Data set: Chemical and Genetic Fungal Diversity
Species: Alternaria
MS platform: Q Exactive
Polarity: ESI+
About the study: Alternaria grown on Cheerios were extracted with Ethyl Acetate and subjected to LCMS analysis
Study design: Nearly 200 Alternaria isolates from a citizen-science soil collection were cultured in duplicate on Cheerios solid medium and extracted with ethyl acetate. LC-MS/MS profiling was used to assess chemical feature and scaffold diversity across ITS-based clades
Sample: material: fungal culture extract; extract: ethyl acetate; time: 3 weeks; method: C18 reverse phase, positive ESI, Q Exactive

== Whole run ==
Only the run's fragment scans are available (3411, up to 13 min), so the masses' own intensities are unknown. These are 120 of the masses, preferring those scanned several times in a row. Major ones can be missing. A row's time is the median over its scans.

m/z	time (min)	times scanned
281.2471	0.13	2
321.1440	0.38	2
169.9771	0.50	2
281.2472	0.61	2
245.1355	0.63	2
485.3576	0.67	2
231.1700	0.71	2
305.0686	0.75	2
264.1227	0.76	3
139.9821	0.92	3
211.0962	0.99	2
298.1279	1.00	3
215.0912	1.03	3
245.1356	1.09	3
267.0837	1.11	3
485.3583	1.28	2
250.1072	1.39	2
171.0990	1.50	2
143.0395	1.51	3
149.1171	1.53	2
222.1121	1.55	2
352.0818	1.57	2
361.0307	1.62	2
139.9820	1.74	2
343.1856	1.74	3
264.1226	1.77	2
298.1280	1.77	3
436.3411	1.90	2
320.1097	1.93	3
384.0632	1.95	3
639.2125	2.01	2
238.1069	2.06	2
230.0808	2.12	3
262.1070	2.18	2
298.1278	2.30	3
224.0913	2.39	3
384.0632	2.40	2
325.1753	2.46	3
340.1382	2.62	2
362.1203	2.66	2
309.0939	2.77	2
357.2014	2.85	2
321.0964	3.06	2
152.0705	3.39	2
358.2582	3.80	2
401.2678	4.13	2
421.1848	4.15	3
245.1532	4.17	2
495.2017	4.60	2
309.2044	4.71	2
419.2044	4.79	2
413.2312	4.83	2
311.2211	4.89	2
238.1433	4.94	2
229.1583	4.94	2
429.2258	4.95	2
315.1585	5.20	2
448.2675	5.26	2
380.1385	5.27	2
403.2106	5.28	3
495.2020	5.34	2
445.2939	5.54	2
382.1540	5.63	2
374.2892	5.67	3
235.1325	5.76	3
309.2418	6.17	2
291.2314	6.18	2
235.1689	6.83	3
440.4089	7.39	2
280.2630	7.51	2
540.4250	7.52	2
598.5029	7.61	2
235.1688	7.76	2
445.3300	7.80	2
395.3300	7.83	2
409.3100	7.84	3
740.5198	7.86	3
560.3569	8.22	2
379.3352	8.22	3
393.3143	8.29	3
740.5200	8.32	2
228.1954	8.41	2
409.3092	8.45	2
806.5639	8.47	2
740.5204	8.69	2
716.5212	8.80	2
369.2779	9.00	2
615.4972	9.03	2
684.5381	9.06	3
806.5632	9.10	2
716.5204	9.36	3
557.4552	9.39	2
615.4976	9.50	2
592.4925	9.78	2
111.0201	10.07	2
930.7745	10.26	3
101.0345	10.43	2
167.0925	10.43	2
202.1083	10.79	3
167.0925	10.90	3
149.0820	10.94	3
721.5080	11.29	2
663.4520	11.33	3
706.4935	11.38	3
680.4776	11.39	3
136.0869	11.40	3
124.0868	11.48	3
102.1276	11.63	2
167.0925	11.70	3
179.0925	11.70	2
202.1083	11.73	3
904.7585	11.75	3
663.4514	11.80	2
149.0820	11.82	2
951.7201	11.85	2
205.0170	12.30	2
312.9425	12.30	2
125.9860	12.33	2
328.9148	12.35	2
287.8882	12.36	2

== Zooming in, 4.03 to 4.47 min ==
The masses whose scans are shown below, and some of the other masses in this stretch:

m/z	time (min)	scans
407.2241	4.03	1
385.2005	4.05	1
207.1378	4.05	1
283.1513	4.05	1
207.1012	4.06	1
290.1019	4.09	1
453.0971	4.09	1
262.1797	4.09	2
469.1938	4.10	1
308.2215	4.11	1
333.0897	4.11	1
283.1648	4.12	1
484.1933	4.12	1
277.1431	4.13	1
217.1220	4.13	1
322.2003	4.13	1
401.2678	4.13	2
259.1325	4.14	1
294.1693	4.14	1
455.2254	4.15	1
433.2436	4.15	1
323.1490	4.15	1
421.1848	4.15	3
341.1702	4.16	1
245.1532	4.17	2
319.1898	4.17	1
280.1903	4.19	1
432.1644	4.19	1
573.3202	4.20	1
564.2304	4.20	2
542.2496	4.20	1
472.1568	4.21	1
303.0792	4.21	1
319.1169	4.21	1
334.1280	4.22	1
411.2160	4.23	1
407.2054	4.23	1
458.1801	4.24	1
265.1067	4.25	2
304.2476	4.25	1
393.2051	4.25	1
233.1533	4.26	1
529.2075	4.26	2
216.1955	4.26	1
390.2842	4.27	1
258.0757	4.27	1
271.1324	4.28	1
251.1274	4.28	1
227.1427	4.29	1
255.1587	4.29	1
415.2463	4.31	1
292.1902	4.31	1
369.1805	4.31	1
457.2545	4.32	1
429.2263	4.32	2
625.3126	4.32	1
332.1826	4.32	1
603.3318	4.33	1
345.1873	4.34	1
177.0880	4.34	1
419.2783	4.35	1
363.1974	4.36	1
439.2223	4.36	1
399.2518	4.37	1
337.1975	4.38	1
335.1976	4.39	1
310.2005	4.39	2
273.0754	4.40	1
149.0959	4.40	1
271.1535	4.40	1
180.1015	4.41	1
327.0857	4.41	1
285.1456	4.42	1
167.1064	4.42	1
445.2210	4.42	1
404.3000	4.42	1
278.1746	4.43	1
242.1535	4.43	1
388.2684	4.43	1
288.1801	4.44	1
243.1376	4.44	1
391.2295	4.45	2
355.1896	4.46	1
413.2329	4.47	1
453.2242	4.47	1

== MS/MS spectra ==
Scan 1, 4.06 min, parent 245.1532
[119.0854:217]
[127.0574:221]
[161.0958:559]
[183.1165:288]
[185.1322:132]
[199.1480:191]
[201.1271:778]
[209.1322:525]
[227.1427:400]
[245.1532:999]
The ion is C16H21O2+.
Fragment ions:
119.0854 C9H11+
161.0958 C11H13O+
183.1165 C14H15+
185.1322 C14H17+
199.1480 C15H19+
201.1271 C14H17O+
209.1322 C16H17+
227.1427 C16H19O+
245.1532 precursor

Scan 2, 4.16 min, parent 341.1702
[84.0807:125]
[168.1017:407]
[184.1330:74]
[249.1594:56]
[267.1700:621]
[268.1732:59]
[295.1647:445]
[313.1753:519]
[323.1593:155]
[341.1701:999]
Likely formula C16H24N2O6 ([M+H]+, ion C16H25N2O6+).
Fragment ions:
84.0807 C5H10N+
168.1017 C9H14NO2+
184.1330 C10H18NO2+
249.1594 C14H21N2O2+
267.1700 C14H23N2O3+
295.1647 C15H23N2O4+
313.1753 C15H25N2O5+
323.1593 C16H23N2O5+
341.1701 precursor

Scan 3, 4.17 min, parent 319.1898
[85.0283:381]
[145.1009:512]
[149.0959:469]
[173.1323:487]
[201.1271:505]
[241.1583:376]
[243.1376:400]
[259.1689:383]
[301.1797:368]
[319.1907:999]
The ion is C19H27O4+.
Fragment ions:
85.0283 C4H5O2+
145.1009 C11H13+
149.0959 C10H13O+
173.1323 C13H17+
201.1271 C14H17O+
241.1583 C17H21O+
243.1376 C16H19O2+
259.1689 C17H23O2+
301.1797 C19H25O3+
319.1907 precursor

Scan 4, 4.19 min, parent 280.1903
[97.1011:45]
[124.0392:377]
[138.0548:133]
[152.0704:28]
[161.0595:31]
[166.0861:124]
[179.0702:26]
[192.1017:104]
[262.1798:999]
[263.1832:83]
Likely formula C16H25NO3 ([M+H]+, ion C16H26NO3+). Class: Pyridines and derivatives.
Fragment ions:
97.1011 C7H13+
124.0392 C6H6NO2+
138.0548 C7H8NO2+
166.0861 C9H12NO2+
192.1017 C11H14NO2+
262.1798 C16H24NO2+
Possible structures for C16H25NO3 [M+H]+ (probability):
deoxyakanthomycin, CC1CC(C)C(c2c(O)ccnc2O)C(C)C(C)(O)C1: 0.48
something else: 0.52

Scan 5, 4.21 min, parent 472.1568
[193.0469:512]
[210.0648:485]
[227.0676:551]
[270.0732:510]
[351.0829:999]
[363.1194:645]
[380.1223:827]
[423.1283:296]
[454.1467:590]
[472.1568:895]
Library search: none. Formula: undetermined. Neutral losses: H2O to 454.1467.

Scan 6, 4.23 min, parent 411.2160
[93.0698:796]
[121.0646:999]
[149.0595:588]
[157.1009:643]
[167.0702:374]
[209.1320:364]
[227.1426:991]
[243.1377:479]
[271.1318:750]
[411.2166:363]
The ion is C25H31O5+.
Fragment ions:
93.0698 C7H9+
121.0646 C8H9O+
149.0595 C9H9O2+
157.1009 C12H13+
167.0702 C9H11O3+
209.1320 C16H17+
227.1426 C16H19O+
243.1377 C16H19O2+
271.1318 C17H19O3+
411.2166 precursor

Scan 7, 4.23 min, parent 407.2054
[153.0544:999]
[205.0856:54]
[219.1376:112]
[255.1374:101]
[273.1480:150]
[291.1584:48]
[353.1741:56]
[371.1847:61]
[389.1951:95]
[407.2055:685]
Likely formula C22H30O7 ([M+H]+, ion C22H31O7+).
Fragment ions:
153.0544 C8H9O3+
205.0856 C12H13O3+
219.1376 C14H19O2+
255.1374 C17H19O2+
273.1480 C17H21O3+
291.1584 C17H23O4+
353.1741 C22H25O4+
371.1847 C22H27O5+
389.1951 C22H29O6+
407.2055 precursor

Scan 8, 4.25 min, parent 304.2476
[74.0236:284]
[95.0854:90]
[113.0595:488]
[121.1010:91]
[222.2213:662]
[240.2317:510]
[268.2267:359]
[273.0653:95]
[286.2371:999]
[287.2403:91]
Likely formula C16H33NO4 ([M+H]+, ion C16H34NO4+).
Fragment ions:
74.0236 C2H4NO2+
95.0854 C7H11+
113.0595 C6H9O2+
222.2213 C15H28N+
240.2317 C15H30NO+
268.2267 C16H30NO2+
286.2371 C16H32NO3+

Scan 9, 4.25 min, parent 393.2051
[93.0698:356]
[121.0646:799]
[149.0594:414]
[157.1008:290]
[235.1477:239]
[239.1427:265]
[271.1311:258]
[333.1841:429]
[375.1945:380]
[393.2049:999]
The ion is C25H29O4+.
Fragment ions:
93.0698 C7H9+
121.0646 C8H9O+
149.0594 C9H9O2+
157.1008 C12H13+
235.1477 C18H19+
239.1427 C17H19O+
333.1841 C23H25O2+
375.1945 C25H27O3+
393.2049 precursor

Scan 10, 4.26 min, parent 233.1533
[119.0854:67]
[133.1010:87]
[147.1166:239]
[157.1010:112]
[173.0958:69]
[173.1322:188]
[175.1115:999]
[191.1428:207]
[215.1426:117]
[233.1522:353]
The ion is C15H21O2+.
Fragment ions:
119.0854 C9H11+
133.1010 C10H13+
147.1166 C11H15+
157.1010 C12H13+
173.0958 C12H13O+
173.1322 C13H17+
175.1115 C12H15O+
191.1428 C13H19O+
215.1426 C15H19O+
233.1522 precursor

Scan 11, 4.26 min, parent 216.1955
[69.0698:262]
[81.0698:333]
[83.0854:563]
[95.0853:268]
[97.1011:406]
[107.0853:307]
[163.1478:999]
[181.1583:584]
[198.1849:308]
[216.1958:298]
The ion is C12H26NO2+.
Fragment ions:
69.0698 C5H9+
81.0698 C6H9+
83.0854 C6H11+
95.0853 C7H11+
97.1011 C7H13+
107.0853 C8H11+
163.1478 C12H19+
181.1583 C12H21O+
198.1849 C12H24NO+
216.1958 precursor

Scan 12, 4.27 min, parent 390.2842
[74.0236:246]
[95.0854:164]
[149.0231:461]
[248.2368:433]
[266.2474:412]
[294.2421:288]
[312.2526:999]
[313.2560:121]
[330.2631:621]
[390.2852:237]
Likely formula C20H39NO6 ([M+H]+, ion C20H40NO6+).
Fragment ions:
74.0236 C2H4NO2+
95.0854 C7H11+
149.0231 C8H5O3+
248.2368 C17H30N+
266.2474 C17H32NO+
294.2421 C18H32NO2+
312.2526 C18H34NO3+
330.2631 C18H36NO4+
390.2852 precursor

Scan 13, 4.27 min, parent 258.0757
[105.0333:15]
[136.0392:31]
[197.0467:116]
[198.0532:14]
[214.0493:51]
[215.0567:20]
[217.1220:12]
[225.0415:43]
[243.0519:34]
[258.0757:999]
Likely formula C14H11NO4 ([M+H]+, ion C14H12NO4+).
Fragment ions:
105.0333 C7H5O+
136.0392 C7H6NO2+
197.0467 C12H7NO2+•
214.0493 C12H8NO3+
215.0567 C12H9NO3+•
225.0415 C13H7NO3+•
243.0519 C13H9NO4+•
258.0757 precursor
Possible structures for C14H11NO4 [M+H]+ (probability):
COc1ccc2c(c1OC)C(=O)c1c[nH]cc1C2=O (in silico): 0.14
COc1ccc2c(c1OC)C(=CC#N)C=C(O)C2=O: 0.12
something else: 0.74

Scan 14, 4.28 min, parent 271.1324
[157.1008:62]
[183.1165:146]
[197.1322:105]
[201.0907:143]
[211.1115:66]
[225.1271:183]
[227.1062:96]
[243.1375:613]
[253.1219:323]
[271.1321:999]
The ion is C17H19O3+.
Fragment ions:
157.1008 C12H13+
183.1165 C14H15+
197.1322 C15H17+
201.0907 C13H13O2+
211.1115 C15H15O+
225.1271 C16H17O+
227.1062 C15H15O2+
243.1375 C16H19O2+
253.1219 C17H17O2+
271.1321 precursor

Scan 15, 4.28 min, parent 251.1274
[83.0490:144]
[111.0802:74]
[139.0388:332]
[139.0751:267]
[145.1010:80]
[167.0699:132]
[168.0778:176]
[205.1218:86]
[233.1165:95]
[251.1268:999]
Likely formula C14H18O4 ([M+H]+, ion C14H19O4+).
Fragment ions:
83.0490 C5H7O+
111.0802 C7H11O+
139.0388 C7H7O3+
139.0751 C8H11O2+
145.1010 C11H13+
167.0699 C9H11O3+
168.0778 C9H12O3+•
205.1218 C13H17O2+
233.1165 C14H17O3+
251.1268 precursor

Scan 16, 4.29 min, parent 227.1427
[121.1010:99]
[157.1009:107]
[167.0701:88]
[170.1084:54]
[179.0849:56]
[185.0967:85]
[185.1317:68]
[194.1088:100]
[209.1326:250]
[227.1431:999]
The ion is C16H19O+.
Fragment ions:
157.1009 C12H13+
170.1084 C13H14+•
179.0849 C14H11+
185.0967 C13H13O+
185.1317 C14H17+
194.1088 C15H14+•
209.1326 C16H17+
227.1431 precursor

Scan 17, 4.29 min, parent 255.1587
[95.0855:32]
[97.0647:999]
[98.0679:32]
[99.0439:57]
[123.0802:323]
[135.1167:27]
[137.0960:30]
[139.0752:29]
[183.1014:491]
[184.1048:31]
Ion formula probably C14H23O4+.
Fragment ions:
97.0647 C6H9O+
99.0439 C5H7O2+
123.0802 C8H11O+
183.1014 C10H15O3+

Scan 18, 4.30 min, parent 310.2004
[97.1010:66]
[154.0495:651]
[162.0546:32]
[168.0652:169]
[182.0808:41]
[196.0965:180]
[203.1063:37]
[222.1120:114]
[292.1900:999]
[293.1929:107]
Likely formula C17H27NO4 ([M+H]+, ion C17H28NO4+).
Fragment ions:
97.1010 C7H13+
154.0495 C7H8NO3+
168.0652 C8H10NO3+
182.0808 C9H12NO3+
196.0965 C10H14NO3+
222.1120 C12H16NO3+
292.1900 C17H26NO3+
Possible structures for C17H27NO4 [M+H]+ (probability):
COn1ccc(O)c(C2C(C)CC(C)CC(C)(O)C2C)c1=O: 0.49
CCC1C(c2c(O)ccn(O)c2=O)C(C)CC(C)CC1(C)O (in silico): 0.03
something else: 0.48

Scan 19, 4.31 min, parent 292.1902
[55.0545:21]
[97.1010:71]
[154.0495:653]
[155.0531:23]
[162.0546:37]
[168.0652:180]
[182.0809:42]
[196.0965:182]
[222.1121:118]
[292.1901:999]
Appears at about the same time as scan 18, and together they fit one molecule, C17H27NO4, as [M+H]+ there and [M+H-H2O]+ here. The ion is then C17H26NO3+.
Fragment ions:
154.0495 C7H8NO3+
162.0546 C9H8NO2+
168.0652 C8H10NO3+
182.0809 C9H12NO3+
196.0965 C10H14NO3+
222.1121 C12H16NO3+
292.1901 precursor

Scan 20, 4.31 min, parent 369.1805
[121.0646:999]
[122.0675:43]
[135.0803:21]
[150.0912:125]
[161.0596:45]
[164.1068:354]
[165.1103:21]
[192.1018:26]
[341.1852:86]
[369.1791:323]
Likely formula C21H24N2O4 ([M+H]+, ion C21H25N2O4+). Class: Carboxylic acids and derivatives.
Fragment ions:
121.0646 C8H9O+
150.0912 C9H12NO+
161.0596 C10H9O2+
164.1068 C10H14NO+
341.1852 C20H25N2O3+
369.1791 precursor
Possible structures for C21H24N2O4 [M+H]+ (probability):
COc1ccc(CC2NC(=O)C(Cc3ccc(OC)cc3)N(C)C2=O)cc1 (in silico): 0.16
COc1ccc(CC2C(=O)N(C)C(Cc3ccc(O)cc3)C(=O)N2C)cc1 (in silico): 0.04
something else: 0.80

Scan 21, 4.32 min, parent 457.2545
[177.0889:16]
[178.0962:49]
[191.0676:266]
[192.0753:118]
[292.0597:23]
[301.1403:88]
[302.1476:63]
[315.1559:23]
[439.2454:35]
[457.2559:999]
Likely formula C25H38O6 ([M+Na]+, ion C25H38NaO6+).
Fragment ions:
177.0889 C9H14NaO2+
191.0676 C9H12NaO3+
301.1403 C16H22NaO4+
302.1476 C16H23NaO4+•
315.1559 C17H24NaO4+
439.2454 C25H36NaO5+
457.2559 precursor

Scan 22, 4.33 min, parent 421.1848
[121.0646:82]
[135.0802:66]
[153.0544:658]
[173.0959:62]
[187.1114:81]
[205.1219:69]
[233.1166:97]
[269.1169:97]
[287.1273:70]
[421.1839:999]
Likely formula C22H28O8 ([M+H]+, ion C22H29O8+).
Fragment ions:
121.0646 C8H9O+
135.0802 C9H11O+
153.0544 C8H9O3+
173.0959 C12H13O+
187.1114 C13H15O+
205.1219 C13H17O2+
233.1166 C14H17O3+
269.1169 C17H17O3+
287.1273 C17H19O4+
421.1839 precursor
Possible structures for C22H28O8 [M+H]+ (probability):
Emerone A, Cc1oc(=O)c2c(c1C)OC1(C)C(O)C(=O)C3(O)C(C)(C)C(=O)CC3(O)C(C)C1C2: 0.07
Aspertetranone C, Cc1oc(=O)c2c(c1C)OC1(C)C(C2)C(C)C2(O)CC(=O)C(C)(C)C(=O)C2(O)C1O: 0.07
something else: 0.86

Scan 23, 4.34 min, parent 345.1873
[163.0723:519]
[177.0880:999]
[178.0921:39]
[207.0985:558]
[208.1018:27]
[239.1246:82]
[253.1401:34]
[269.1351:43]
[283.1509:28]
The ion is C13H25N6O5+. This ion alone may not settle the call.
Fragment ions:
163.0723 C6H7N6+
177.0880 C7H9N6+
239.1246 C9H15N6O2+
269.1351 C10H17N6O3+

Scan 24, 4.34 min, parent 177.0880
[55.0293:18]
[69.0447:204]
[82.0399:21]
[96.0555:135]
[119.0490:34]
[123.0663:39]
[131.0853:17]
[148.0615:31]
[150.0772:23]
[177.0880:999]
Ion formula probably C7H9N6+.
Fragment ions:
55.0293 C2H3N2+
69.0447 C3H5N2+
82.0399 C3H4N3+
96.0555 C4H6N3+
123.0663 C5H7N4+
148.0615 C6H6N5+
150.0772 C6H8N5+
177.0880 precursor

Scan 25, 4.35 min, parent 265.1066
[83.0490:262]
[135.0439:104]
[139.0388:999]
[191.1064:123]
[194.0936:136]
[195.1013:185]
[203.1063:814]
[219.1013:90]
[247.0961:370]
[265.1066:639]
The ion is C14H17O5+.
Fragment ions:
83.0490 C5H7O+
135.0439 C8H7O2+
139.0388 C7H7O3+
191.1064 C12H15O2+
194.0936 C11H14O3+•
195.1013 C11H15O3+
203.1063 C13H15O2+
219.1013 C13H15O3+
247.0961 C14H15O4+
265.1066 precursor

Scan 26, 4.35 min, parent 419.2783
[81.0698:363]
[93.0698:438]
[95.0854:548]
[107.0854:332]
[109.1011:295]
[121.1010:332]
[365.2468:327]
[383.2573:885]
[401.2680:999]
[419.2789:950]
Likely formula C25H38O5 ([M+H]+, ion C25H39O5+).
Fragment ions:
81.0698 C6H9+
93.0698 C7H9+
95.0854 C7H11+
107.0854 C8H11+
109.1011 C8H13+
365.2468 C25H33O2+
383.2573 C25H35O3+
401.2680 C25H37O4+
419.2789 precursor

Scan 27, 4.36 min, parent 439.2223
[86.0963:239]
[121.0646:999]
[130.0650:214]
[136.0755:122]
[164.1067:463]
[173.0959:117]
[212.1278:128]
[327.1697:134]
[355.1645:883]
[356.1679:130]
Likely formula C25H30N2O5 ([M+H]+, ion C25H31N2O5+).
Fragment ions:
86.0963 C5H12N+
121.0646 C8H9O+
130.0650 C9H8N+
136.0755 C8H10NO+
164.1067 C10H14NO+
173.0959 C12H13O+
212.1278 C11H18NO3+
327.1697 C19H23N2O3+
355.1645 C20H23N2O4+

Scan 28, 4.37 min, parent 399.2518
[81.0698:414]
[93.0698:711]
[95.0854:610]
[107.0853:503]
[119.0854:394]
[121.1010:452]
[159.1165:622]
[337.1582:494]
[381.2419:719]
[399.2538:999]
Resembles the [M+H]+ spectrum of terpestacin (CC1=CCC2(C)C(=O)C(=O)C(=C(C)CO)C2CCC(C)C(O)CCC(C)=CCC1, m/z 403.2843); the precursor differs by -H4. 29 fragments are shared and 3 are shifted. Ion C25H35O4+, neutral C25H34O4. The formula is firmer than the structure.
Fragment ions:
81.0698 C6H9+
93.0698 C7H9+
95.0854 C7H11+
107.0853 C8H11+
119.0854 C9H11+
159.1165 C12H15+
381.2419 C25H33O3+
399.2538 precursor

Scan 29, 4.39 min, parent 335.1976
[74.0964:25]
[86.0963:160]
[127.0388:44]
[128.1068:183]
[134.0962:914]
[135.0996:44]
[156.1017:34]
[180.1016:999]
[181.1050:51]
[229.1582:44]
Likely formula C18H26N2O4 ([M+H]+, ion C18H27N2O4+). Class: Carboxylic acids and derivatives.
Fragment ions:
86.0963 C5H12N+
127.0388 C6H7O3+
128.1068 C7H14NO+
134.0962 C9H12N+
180.1016 C10H14NO2+
229.1582 C16H21O+
Possible structures for C18H26N2O4 [M+H]+ (probability):
Simplicilliumtide H, CCC(C)C(NC(C)=O)C(=O)N(C)C(Cc1ccccc1)C(=O)O: 0.24
CC(=O)NC(CC(C)C)C(=O)N(C)C(Cc1ccccc1)C(=O)O (in silico): 0.06
something else: 0.70

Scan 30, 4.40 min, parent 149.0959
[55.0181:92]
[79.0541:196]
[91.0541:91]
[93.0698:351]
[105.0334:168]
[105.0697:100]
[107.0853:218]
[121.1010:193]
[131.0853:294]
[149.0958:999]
The ion is C10H13O+.
Fragment ions:
55.0181 C3H3O+
79.0541 C6H7+
91.0541 C7H7+
93.0698 C7H9+
105.0334 C7H5O+
105.0697 C8H9+
107.0853 C8H11+
131.0853 C10H11+
149.0958 precursor

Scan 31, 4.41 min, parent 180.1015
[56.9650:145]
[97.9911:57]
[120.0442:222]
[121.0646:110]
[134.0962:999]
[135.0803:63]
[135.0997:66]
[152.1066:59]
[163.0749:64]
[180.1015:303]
The ion is C10H14NO2+. May be an in-source fragment.
Fragment ions:
120.0442 C7H6NO+
121.0646 C8H9O+
134.0962 C9H12N+
135.0803 C9H11O+
152.1066 C9H14NO+
163.0749 C10H11O2+
180.1015 precursor

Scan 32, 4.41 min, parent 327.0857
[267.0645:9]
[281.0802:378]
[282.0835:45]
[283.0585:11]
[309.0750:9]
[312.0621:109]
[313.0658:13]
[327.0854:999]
Likely formula C18H14O6 ([M+H]+, ion C18H15O6+).
Fragment ions:
281.0802 C17H13O4+
312.0621 C17H12O6+•
327.0854 precursor

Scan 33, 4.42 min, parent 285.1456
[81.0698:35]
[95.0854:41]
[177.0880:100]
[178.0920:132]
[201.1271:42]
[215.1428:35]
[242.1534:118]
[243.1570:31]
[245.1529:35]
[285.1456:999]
Likely formula C16H22O3 ([M+Na]+, ion C16H22NaO3+). This ion alone may not settle the call.
Fragment ions:
81.0698 C6H9+
95.0854 C7H11+
177.0880 C9H14NaO2+
201.1271 C14H17O+
215.1428 C15H19O+
245.1529 C16H21O2+
285.1456 precursor

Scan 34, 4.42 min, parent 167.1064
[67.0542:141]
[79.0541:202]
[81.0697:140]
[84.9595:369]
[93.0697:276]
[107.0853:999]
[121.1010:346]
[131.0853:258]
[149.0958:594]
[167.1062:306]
The ion is C10H15O2+.
Fragment ions:
67.0542 C5H7+
79.0541 C6H7+
81.0697 C6H9+
93.0697 C7H9+
107.0853 C8H11+
131.0853 C10H11+
149.0958 C10H13O+
167.1062 precursor

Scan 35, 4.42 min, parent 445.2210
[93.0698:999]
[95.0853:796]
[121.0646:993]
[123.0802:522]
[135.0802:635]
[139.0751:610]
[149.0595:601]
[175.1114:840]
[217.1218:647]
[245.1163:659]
The ion is C25H33O7+.
Fragment ions:
93.0698 C7H9+
95.0853 C7H11+
121.0646 C8H9O+
123.0802 C8H11O+
135.0802 C9H11O+
139.0751 C8H11O2+
149.0595 C9H9O2+
175.1114 C12H15O+
217.1218 C14H17O2+
245.1163 C15H17O3+

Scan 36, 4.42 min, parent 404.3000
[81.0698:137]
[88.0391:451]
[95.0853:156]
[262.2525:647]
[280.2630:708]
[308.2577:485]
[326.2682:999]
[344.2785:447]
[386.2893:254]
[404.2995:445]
Likely formula C21H41NO6 ([M+H]+, ion C21H42NO6+).
Fragment ions:
81.0698 C6H9+
88.0391 C3H6NO2+
95.0853 C7H11+
262.2525 C18H32N+
280.2630 C18H34NO+
308.2577 C19H34NO2+
326.2682 C19H36NO3+
344.2785 C19H38NO4+
386.2893 C21H40NO5+
404.2995 precursor

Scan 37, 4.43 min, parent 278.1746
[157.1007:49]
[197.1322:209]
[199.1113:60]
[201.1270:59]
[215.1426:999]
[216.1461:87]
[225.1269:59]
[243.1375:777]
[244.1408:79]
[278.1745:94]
Likely formula C16H20O3 ([M+NH4]+, ion C16H24NO3+).
Fragment ions:
157.1007 C12H13+
197.1322 C15H17+
199.1113 C14H15O+
201.1270 C14H17O+
215.1426 C15H19O+
225.1269 C16H17O+
243.1375 C16H19O2+
278.1745 precursor

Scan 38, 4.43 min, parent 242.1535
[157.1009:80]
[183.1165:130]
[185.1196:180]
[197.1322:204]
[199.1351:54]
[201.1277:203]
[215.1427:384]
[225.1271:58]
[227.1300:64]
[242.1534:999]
The ion is C16H20NO+.
Fragment ions:
157.1009 C12H13+
183.1165 C14H15+
185.1196 C13H15N+•
197.1322 C15H17+
201.1277 C14H17O+
215.1427 C15H19O+
225.1271 C16H17O+
227.1300 C15H17NO+•
242.1534 precursor

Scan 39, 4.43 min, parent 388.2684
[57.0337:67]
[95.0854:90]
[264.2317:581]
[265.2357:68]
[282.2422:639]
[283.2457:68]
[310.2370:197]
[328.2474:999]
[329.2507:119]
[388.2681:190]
Likely formula C20H37NO6 ([M+H]+, ion C20H38NO6+).
Fragment ions:
57.0337 C3H5O+
95.0854 C7H11+
264.2317 C17H30NO+
282.2422 C17H32NO2+
310.2370 C18H32NO3+
328.2474 C18H34NO4+
388.2681 precursor

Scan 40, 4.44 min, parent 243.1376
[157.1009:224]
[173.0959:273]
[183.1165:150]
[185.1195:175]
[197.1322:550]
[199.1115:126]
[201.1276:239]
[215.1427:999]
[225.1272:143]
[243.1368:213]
The ion is C16H19O2+.
Fragment ions:
157.1009 C12H13+
173.0959 C12H13O+
183.1165 C14H15+
197.1322 C15H17+
199.1115 C14H15O+
201.1276 C14H17O+
215.1427 C15H19O+
225.1272 C16H17O+
243.1368 precursor

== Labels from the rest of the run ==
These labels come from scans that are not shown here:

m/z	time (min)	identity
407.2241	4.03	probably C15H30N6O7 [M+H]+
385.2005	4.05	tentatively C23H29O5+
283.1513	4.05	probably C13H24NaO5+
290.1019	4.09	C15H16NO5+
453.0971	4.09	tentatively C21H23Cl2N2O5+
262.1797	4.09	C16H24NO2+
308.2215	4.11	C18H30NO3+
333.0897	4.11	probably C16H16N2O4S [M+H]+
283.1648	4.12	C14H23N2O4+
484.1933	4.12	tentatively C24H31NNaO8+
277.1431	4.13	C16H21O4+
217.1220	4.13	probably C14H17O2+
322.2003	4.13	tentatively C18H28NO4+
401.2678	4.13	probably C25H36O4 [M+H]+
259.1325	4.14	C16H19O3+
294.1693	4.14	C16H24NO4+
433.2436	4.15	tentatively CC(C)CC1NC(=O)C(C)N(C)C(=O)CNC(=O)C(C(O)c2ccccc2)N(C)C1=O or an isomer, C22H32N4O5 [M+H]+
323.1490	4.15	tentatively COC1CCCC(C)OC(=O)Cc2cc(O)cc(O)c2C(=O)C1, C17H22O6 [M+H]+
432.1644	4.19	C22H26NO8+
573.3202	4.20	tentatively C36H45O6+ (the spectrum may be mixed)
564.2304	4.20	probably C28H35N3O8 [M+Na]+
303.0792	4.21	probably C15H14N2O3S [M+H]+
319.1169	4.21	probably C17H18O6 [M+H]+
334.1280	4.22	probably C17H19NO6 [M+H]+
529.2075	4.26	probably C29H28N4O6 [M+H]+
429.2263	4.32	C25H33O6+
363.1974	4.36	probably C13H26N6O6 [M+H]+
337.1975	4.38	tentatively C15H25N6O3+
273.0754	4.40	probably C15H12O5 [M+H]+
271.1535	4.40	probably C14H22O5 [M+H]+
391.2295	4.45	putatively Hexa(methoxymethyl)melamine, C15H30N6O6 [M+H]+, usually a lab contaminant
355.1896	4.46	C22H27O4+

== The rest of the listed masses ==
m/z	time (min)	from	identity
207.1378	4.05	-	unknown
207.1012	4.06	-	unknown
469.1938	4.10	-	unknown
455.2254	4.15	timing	probably [M+Na]+ of the molecule that gives 433.2436 (C22H32N4O5)
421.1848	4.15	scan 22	probably C22H28O8 [M+H]+
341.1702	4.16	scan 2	probably C16H24N2O6 [M+H]+
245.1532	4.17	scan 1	C16H21O2+
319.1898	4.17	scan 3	C19H27O4+
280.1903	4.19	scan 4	probably C16H25NO3 [M+H]+
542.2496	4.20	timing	probably [M+H]+ of the molecule that gives 564.2304 (C28H35N3O8)
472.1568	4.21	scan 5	unknown
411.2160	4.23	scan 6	C25H31O5+
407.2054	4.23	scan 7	probably C22H30O7 [M+H]+
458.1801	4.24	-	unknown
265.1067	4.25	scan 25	C14H17O5+
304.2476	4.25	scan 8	probably C16H33NO4 [M+H]+
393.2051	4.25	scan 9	C25H29O4+
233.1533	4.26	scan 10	C15H21O2+
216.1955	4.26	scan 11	C12H26NO2+
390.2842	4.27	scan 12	probably C20H39NO6 [M+H]+
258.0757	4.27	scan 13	probably C14H11NO4 [M+H]+
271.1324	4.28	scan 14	C17H19O3+
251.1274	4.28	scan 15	probably C14H18O4 [M+H]+
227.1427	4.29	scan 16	C16H19O+
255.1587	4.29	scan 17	tentatively C14H23O4+
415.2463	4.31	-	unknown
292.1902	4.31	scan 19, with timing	probably [M+H-H2O]+ of the molecule that gives 310.2005 (C17H27NO4)
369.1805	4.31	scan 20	probably C21H24N2O4 [M+H]+
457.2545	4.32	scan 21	probably C25H38O6 [M+Na]+
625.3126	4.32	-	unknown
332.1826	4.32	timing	probably [M+Na]+ of the molecule that gives 310.2005 (C17H27NO4)
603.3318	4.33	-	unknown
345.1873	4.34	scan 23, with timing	probably [M+H-H2O]+ of the molecule that gives 363.1974 (C13H26N6O6)
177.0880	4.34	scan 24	tentatively C7H9N6+
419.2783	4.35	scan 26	probably C25H38O5 [M+H]+
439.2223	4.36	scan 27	probably C25H30N2O5 [M+H]+
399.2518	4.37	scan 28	probably C25H34O4 [M+H]+
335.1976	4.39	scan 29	probably C18H26N2O4 [M+H]+
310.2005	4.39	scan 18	probably C17H27NO4 [M+H]+
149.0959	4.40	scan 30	C10H13O+
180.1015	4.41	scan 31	C10H14NO2+
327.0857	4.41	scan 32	probably C18H14O6 [M+H]+
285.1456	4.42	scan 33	probably C16H22O3 [M+Na]+
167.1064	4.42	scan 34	C10H15O2+
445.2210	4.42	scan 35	C25H33O7+
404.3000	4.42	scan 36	probably C21H41NO6 [M+H]+
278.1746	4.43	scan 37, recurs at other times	probably C16H20O3 [M+NH4]+ (perhaps background, or a peak's tail)
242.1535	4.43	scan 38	C16H20NO+
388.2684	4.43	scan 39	probably C20H37NO6 [M+H]+
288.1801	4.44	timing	probably [M+NH4]+ of the molecule that gives 271.1535 (C14H22O5)
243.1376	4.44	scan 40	C16H19O2+
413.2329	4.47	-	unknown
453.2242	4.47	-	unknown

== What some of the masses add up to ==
- At 4.15 min, 2 masses probably come from one molecule, tentatively CC(C)CC1NC(=O)C(C)N(C)C(=O)CNC(=O)C(C(O)c2ccccc2)N(C)C1=O or an isomer (C22H32N4O5): 433.2436 [M+H]+ and 455.2254 [M+Na]+.
- At 4.20 min, 2 masses probably come from one molecule, C28H35N3O8: 564.2304 [M+Na]+ and 542.2496 [M+H]+.
- At 4.36 min, 2 masses probably come from one molecule, C13H26N6O6: 363.1974 [M+H]+ and 345.1873 [M+H-H2O]+.
- At 4.39 min, 3 masses probably come from one molecule, C17H27NO4: 310.2005 [M+H]+, 332.1826 [M+Na]+ and 292.1902 [M+H-H2O]+.
- At 4.40 min, 2 masses probably come from one molecule, C14H22O5: 271.1535 [M+H]+ and 288.1801 [M+NH4]+.